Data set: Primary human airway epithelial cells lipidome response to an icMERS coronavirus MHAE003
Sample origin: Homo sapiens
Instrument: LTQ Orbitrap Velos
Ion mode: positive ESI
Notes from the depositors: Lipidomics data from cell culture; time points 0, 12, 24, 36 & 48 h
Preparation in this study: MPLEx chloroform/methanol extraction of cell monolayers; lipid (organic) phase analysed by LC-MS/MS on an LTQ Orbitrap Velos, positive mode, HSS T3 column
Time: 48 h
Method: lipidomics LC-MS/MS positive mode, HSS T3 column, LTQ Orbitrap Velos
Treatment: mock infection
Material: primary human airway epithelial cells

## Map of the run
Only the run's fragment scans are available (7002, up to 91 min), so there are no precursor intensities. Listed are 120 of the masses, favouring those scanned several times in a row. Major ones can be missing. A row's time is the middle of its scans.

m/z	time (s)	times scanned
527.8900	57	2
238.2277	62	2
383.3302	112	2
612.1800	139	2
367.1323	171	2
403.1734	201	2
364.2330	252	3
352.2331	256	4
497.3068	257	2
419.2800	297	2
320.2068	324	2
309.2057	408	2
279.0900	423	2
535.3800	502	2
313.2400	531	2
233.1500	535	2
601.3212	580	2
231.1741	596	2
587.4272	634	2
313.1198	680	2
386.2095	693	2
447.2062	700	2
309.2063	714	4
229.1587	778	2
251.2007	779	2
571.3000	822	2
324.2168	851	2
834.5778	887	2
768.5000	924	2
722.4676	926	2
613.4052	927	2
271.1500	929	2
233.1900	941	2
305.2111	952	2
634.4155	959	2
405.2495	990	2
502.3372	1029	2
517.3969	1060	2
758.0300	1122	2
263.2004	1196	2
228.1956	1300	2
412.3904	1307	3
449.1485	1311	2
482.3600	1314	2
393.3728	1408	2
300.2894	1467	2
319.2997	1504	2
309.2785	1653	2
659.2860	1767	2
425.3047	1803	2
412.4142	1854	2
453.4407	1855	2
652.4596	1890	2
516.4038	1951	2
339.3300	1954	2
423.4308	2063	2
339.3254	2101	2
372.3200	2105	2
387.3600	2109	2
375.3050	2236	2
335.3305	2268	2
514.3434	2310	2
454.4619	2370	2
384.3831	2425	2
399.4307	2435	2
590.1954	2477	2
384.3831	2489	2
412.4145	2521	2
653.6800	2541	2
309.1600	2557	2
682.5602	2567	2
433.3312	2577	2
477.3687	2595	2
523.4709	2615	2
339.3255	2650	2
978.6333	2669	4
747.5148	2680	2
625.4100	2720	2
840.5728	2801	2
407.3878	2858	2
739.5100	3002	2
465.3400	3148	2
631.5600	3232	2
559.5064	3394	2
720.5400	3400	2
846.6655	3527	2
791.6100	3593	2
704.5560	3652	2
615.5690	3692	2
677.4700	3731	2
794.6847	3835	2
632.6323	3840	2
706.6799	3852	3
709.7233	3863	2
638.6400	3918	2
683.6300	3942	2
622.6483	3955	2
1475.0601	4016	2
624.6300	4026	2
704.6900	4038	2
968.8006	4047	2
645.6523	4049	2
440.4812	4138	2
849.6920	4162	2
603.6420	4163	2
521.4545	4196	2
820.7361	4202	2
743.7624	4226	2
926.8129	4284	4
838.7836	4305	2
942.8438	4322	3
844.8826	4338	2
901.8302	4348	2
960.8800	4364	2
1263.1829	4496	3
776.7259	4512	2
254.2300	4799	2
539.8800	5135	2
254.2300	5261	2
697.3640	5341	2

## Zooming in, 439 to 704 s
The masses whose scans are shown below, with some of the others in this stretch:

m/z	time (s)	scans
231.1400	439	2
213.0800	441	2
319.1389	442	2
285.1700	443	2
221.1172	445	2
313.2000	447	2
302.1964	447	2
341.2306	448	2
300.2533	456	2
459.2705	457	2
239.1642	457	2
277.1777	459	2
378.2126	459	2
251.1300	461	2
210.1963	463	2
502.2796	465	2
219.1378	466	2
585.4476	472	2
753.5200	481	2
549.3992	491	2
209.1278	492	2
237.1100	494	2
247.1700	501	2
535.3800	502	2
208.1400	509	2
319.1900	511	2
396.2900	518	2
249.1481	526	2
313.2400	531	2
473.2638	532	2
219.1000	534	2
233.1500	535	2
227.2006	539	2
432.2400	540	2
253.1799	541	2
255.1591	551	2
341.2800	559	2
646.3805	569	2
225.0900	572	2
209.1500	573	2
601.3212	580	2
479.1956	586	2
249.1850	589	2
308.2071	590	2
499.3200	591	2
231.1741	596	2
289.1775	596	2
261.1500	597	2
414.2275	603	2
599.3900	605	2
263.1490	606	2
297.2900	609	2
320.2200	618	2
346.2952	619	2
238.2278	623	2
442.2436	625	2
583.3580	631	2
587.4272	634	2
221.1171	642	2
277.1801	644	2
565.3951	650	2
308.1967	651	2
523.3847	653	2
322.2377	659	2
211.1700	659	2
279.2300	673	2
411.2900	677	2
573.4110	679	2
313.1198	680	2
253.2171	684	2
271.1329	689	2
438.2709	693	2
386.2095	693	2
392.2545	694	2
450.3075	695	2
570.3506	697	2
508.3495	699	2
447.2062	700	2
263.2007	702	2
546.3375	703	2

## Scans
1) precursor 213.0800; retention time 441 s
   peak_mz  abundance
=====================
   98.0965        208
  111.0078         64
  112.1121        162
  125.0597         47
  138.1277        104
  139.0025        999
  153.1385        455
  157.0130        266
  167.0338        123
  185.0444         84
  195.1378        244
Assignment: Fragments with one fitting formula: 112.1121 C7H14N+, 98.0965 C6H12N+.

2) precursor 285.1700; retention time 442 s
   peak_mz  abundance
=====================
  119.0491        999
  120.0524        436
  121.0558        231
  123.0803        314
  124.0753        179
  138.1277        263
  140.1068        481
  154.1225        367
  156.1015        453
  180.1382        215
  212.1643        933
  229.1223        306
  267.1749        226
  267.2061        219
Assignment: Fragments with one fitting formula: 138.1277 C9H16N+. Tentative formulas, best first: C16H21N4O+ 0.30.

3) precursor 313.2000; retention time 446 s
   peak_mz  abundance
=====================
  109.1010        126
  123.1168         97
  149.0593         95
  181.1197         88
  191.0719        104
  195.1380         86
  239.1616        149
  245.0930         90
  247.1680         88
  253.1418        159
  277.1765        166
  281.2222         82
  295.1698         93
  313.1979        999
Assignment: Tentative composition C17H29O5+.

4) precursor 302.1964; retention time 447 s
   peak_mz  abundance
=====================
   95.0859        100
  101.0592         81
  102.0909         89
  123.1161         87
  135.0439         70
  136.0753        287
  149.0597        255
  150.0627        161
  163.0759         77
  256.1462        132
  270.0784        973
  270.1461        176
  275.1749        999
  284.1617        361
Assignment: Fragments with one fitting formula: 123.1161 C9H15+, 95.0859 C7H11+.

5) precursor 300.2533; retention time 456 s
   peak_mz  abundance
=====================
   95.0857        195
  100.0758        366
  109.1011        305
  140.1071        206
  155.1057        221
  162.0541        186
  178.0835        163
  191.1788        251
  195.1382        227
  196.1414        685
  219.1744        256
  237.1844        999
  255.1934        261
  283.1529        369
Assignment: Tentative composition C17H34NO3+.
Peak assignments: 95.0857: C7H11+ | 100.0758: C5H10NO+ | 109.1011: C8H13+ (C9H21NO3 lost) | 140.1071: C8H14NO+ (C9H20O2 lost) | 155.1057: C9H15O2+ (C8H19NO lost) | 191.1788: C14H23+ | 219.1744: C15H23O+ | 237.1844: C15H25O2+

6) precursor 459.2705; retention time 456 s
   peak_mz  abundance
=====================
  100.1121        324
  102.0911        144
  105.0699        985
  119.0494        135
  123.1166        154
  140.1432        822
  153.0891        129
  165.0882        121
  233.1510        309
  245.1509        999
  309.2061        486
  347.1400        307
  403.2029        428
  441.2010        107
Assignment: Fragments with one fitting formula: 140.1432 C9H18N+, 123.1166 C9H15+, 105.0699 C8H9+, 100.1121 C6H14N+.

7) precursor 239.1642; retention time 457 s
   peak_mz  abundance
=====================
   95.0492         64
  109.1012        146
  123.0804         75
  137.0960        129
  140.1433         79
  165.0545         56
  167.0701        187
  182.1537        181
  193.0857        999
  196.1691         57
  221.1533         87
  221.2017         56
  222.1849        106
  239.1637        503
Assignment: Tentative composition C14H23O3+.

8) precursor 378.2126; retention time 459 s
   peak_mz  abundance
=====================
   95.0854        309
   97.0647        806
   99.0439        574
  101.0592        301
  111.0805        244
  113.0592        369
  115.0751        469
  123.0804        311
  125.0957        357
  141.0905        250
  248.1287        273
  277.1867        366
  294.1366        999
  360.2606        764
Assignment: Tentative composition C17H32NO8+. This spectrum alone may not be enough to confirm it.
Peak assignments: 95.0854: C7H11+ | 97.0647: C6H9O+ | 99.0439: C5H7O2+ | 101.0592: C5H9O2+ | 111.0805: C7H11O+ | 113.0592: C6H9O2+ | 115.0751: C6H11O2+ | 123.0804: C8H11O+ | 125.0957: C8H13O+ | 141.0905: C8H13O2+ | 248.1287: C14H18NO3+

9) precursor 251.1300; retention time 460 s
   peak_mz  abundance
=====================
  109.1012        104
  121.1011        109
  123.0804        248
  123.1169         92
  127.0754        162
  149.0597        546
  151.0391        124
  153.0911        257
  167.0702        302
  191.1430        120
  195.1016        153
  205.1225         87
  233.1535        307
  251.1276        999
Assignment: Fragments with one fitting formula: 123.1169 C9H15+, 121.1011 C9H13+, 109.1012 C8H13+.

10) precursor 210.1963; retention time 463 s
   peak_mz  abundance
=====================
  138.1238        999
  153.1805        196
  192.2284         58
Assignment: The ion is C12H24N3+. This scan alone may not settle the call. Some main peaks are unassigned, so the spectrum may be mixed.

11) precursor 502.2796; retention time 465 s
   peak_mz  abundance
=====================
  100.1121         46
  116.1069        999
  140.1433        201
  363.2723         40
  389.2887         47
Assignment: Fragments with one fitting formula: 140.1433 C9H18N+. Tentative formulas, best first: C25H44NO7S+ 0.24.

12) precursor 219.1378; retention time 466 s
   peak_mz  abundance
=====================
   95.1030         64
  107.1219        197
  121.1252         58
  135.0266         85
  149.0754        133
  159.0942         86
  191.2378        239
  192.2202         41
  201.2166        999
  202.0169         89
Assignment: The ion is C14H19O2+. This scan alone may not settle the call. Some main peaks are unassigned, so the spectrum may be mixed.

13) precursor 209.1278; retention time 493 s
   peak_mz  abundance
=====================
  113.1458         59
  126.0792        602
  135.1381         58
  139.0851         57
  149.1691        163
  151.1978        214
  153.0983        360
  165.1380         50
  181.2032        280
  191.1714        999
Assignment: The ion is C11H17N2O2+. This scan alone may not settle the call. Some main peaks are unassigned, so the spectrum may be mixed.

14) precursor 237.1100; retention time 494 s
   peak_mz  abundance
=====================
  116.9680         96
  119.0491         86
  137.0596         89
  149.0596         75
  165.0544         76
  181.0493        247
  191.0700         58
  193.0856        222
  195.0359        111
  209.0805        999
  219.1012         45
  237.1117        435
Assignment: C13H17O4+; most likely C13H16O4 as [M+H]+. No structure assigned.
Peak assignments: 119.0491: C8H7O+ (C5H10O3 lost) | 137.0596: C8H9O2+ (C5H8O2 lost) | 149.0596: C9H9O2+ (C4H8O2 lost) | 165.0544: C9H9O3+ (C4H8O lost) | 181.0493: C9H9O4+ (C4H8 lost) | 191.0700: C11H11O3+ (C2H6O lost) | 193.0856: C11H13O3+ (C2H4O lost) | 209.0805: C11H13O4+ (C2H4 lost) | 219.1012: C13H15O3+ (H2O lost) | 237.1117: C13H17O4+ (precursor)

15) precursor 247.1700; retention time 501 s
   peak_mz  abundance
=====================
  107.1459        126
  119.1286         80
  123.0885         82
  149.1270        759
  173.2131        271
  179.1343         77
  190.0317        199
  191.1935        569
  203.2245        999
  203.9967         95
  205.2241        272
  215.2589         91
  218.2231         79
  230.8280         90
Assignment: The ion is C16H23O2+. This scan alone may not settle the call.

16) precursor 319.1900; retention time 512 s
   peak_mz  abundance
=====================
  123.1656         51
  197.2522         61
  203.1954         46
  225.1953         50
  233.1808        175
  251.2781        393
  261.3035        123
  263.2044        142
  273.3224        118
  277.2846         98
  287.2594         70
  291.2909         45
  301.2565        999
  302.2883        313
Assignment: The ion is C19H27O4+. This scan alone may not settle the call. Some main peaks are unassigned, so the spectrum may be mixed.

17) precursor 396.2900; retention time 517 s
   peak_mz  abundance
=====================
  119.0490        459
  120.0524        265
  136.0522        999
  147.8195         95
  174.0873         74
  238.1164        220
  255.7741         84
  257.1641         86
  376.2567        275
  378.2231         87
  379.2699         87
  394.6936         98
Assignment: Tentative formulas, best first: C26H38NO2+ 0.11.

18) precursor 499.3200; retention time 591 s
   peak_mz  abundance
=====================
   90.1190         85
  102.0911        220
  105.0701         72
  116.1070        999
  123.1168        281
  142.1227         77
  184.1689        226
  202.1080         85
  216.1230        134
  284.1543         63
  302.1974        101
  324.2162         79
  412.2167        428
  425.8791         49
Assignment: Fragments with one fitting formula: 123.1168 C9H15+, 105.0701 C8H9+. Tentative formulas, best first: C26H47N2O5S+ 0.15.

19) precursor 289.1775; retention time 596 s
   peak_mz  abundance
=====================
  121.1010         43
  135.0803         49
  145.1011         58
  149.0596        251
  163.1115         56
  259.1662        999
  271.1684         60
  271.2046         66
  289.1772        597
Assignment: Precursor loses CH2O to 259.1662.

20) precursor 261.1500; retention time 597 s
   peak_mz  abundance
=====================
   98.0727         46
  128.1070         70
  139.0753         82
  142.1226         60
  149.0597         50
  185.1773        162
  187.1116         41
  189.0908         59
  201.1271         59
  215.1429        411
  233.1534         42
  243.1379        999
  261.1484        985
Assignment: C16H21O3+; most likely C16H20O3 as [M+H]+. No structure assigned.
Peak assignments: 139.0753: C8H11O2+ (C8H10O lost) | 149.0597: C9H9O2+ (C7H12O lost) | 187.1116: C13H15O+ (C3H6O2 lost) | 189.0908: C12H13O2+ (C4H8O lost) | 201.1271: C14H17O+ (C2H4O2 lost) | 215.1429: C15H19O+ (CH2O2 lost) | 233.1534: C15H21O2+ (CO lost) | 243.1379: C16H19O2+ (H2O lost) | 261.1484: C16H21O3+ (precursor)

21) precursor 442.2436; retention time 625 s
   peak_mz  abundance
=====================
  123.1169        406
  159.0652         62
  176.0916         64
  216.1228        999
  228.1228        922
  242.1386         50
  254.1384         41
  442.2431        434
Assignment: Fragments with one fitting formula: 123.1169 C9H15+. Tentative formulas, best first: C22H36NO8+ 0.44.

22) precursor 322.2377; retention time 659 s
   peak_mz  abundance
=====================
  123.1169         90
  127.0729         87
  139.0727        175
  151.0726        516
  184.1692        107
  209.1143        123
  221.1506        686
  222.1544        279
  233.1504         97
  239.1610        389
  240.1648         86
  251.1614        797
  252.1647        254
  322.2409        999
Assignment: Tentative composition C19H32NO3+. This scan alone may not settle the call.

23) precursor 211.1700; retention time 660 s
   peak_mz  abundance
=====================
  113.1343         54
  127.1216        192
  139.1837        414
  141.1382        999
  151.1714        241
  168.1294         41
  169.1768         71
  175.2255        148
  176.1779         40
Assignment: The ion is C13H23O2+. This scan alone may not settle the call. Some main peaks are unassigned, so the spectrum may be mixed.

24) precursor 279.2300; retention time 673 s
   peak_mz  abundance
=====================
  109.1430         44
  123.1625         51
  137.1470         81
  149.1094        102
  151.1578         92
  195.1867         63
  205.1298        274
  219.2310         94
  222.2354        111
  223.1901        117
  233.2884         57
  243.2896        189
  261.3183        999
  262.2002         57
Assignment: The ion is C18H31O2+. This scan alone may not settle the call. Some main peaks are unassigned, so the spectrum may be mixed.

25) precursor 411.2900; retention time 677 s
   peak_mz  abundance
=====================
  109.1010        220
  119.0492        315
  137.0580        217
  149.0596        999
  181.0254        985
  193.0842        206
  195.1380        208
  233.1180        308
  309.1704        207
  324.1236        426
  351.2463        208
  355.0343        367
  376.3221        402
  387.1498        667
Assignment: Fragments with one fitting formula: 109.1010 C8H13+.

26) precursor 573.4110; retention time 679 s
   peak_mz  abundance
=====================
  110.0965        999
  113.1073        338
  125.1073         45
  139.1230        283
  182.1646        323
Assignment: Fragments with one fitting formula: 139.1230 C8H15N2+, 113.1073 C6H13N2+, 110.0965 C7H12N+.

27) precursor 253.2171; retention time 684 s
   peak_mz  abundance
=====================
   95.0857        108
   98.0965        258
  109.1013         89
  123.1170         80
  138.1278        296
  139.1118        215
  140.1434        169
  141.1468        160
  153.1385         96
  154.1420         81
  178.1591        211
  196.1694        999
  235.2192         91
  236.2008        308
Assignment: Tentative composition C16H29O2+. This spectrum alone may not be enough to confirm it.

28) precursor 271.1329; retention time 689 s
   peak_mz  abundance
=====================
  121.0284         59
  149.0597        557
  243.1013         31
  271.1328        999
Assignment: [M+H]+ of C17H18O3, probably bis(4-ethoxyphenyl)methanone, CCOc1ccc(C(=O)c2ccc(OCC)cc2)cc1. Likely class: Benzene and substituted derivatives.
Possible structures for C17H18O3 [M+H]+ (probability): bis(4-ethoxyphenyl)methanone, CCOc1ccc(C(=O)c2ccc(OCC)cc2)cc1: 75% | bis(3-ethyl-4-hydroxyphenyl)methanone, CCc1cc(C(=O)c2ccc(O)c(CC)c2)ccc1O: 3% | not listed: 22%
Peak assignments: 121.0284: C7H5O2+ (C10H14O lost) | 149.0597: C9H9O2+ (*C(=O)c1ccc(OCC)cc1) | 243.1013: C15H15O3+ (C2H4 lost) | 271.1328: C17H19O3+ (precursor)

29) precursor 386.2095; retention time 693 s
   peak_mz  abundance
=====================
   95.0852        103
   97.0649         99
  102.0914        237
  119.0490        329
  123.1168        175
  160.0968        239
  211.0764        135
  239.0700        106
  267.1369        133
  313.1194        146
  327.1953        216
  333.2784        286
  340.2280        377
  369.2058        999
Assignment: Fragments with one fitting formula: 123.1168 C9H15+, 95.0852 C7H11+.

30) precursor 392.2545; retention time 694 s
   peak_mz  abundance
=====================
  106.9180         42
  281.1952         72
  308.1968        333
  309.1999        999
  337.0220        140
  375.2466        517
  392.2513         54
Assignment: Tentative composition C21H34N3O4+. This scan alone may not settle the call. Some main peaks are unassigned, so the spectrum may be mixed.

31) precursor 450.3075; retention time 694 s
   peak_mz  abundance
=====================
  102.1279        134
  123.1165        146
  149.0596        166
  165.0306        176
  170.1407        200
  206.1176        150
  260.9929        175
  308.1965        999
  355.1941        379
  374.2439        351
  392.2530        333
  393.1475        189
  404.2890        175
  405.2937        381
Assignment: Fragments with one fitting formula: 123.1165 C9H15+, 102.1279 C6H16N+.

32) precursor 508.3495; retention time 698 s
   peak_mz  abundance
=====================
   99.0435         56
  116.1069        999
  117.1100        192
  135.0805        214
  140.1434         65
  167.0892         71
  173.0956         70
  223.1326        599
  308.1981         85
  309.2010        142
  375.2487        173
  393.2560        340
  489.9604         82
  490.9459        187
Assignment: Fragments with one fitting formula: 140.1434 C9H18N+.

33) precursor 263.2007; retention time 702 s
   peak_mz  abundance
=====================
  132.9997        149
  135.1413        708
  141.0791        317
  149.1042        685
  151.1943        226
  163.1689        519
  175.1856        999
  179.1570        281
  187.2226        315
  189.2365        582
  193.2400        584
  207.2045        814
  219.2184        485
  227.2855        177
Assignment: Tentative composition C17H27O2+. This scan alone may not settle the call. Some main peaks are unassigned, so the spectrum may be mixed.

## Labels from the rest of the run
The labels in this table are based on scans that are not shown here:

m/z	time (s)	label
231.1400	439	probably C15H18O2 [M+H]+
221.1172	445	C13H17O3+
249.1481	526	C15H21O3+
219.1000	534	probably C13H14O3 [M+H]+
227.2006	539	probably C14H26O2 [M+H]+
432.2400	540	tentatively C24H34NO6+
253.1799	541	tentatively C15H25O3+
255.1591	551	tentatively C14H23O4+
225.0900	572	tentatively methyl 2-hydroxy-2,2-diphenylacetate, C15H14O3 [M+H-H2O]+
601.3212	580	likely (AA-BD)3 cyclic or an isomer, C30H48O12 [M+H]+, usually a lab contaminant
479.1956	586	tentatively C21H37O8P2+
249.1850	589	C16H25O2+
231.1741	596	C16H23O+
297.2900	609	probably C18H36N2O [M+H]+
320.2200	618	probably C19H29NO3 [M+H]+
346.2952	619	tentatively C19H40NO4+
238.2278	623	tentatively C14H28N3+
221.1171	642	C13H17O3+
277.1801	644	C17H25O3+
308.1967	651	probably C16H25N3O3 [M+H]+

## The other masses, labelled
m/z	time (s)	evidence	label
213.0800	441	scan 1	unknown
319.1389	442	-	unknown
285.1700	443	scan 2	unknown
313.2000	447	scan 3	tentatively C17H29O5+
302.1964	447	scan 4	unknown
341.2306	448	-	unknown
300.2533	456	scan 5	tentatively C17H34NO3+
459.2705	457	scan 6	unknown
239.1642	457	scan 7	tentatively C14H23O3+
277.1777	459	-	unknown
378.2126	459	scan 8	tentatively C17H32NO8+
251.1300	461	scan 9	unknown
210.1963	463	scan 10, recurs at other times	probably C12H24N3+ (the spectrum may be mixed) (perhaps background, or a peak's tail)
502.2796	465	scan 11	unknown
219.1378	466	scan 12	probably C14H19O2+ (the spectrum may be mixed)
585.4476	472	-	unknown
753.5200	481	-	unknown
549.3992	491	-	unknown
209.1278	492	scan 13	probably C11H17N2O2+ (the spectrum may be mixed)
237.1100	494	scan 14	probably C13H16O4 [M+H]+
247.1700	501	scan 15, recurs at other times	probably C16H23O2+ (perhaps background, or a peak's tail)
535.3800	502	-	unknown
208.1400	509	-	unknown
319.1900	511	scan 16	probably C19H27O4+ (the spectrum may be mixed)
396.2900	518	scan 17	unknown
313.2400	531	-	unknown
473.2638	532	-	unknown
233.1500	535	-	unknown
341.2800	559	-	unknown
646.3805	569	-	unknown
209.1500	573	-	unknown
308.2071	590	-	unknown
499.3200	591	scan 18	unknown
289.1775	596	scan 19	unknown
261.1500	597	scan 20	probably C16H20O3 [M+H]+
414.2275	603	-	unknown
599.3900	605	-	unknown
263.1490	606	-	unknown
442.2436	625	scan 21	unknown
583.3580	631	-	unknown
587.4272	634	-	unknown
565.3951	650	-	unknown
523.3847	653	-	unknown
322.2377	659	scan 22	tentatively C19H32NO3+
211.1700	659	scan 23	probably C13H23O2+ (the spectrum may be mixed)
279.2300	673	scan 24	probably C18H31O2+ (the spectrum may be mixed)
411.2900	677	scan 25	unknown
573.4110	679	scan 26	unknown
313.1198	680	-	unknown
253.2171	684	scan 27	tentatively C16H29O2+
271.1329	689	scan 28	likely bis(4-ethoxyphenyl)methanone, C17H18O3 [M+H]+
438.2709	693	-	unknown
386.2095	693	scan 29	unknown
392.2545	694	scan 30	tentatively C21H34N3O4+ (the spectrum may be mixed)
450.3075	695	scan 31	unknown
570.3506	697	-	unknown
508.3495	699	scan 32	unknown
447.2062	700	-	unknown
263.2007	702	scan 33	tentatively C17H27O2+ (the spectrum may be mixed)
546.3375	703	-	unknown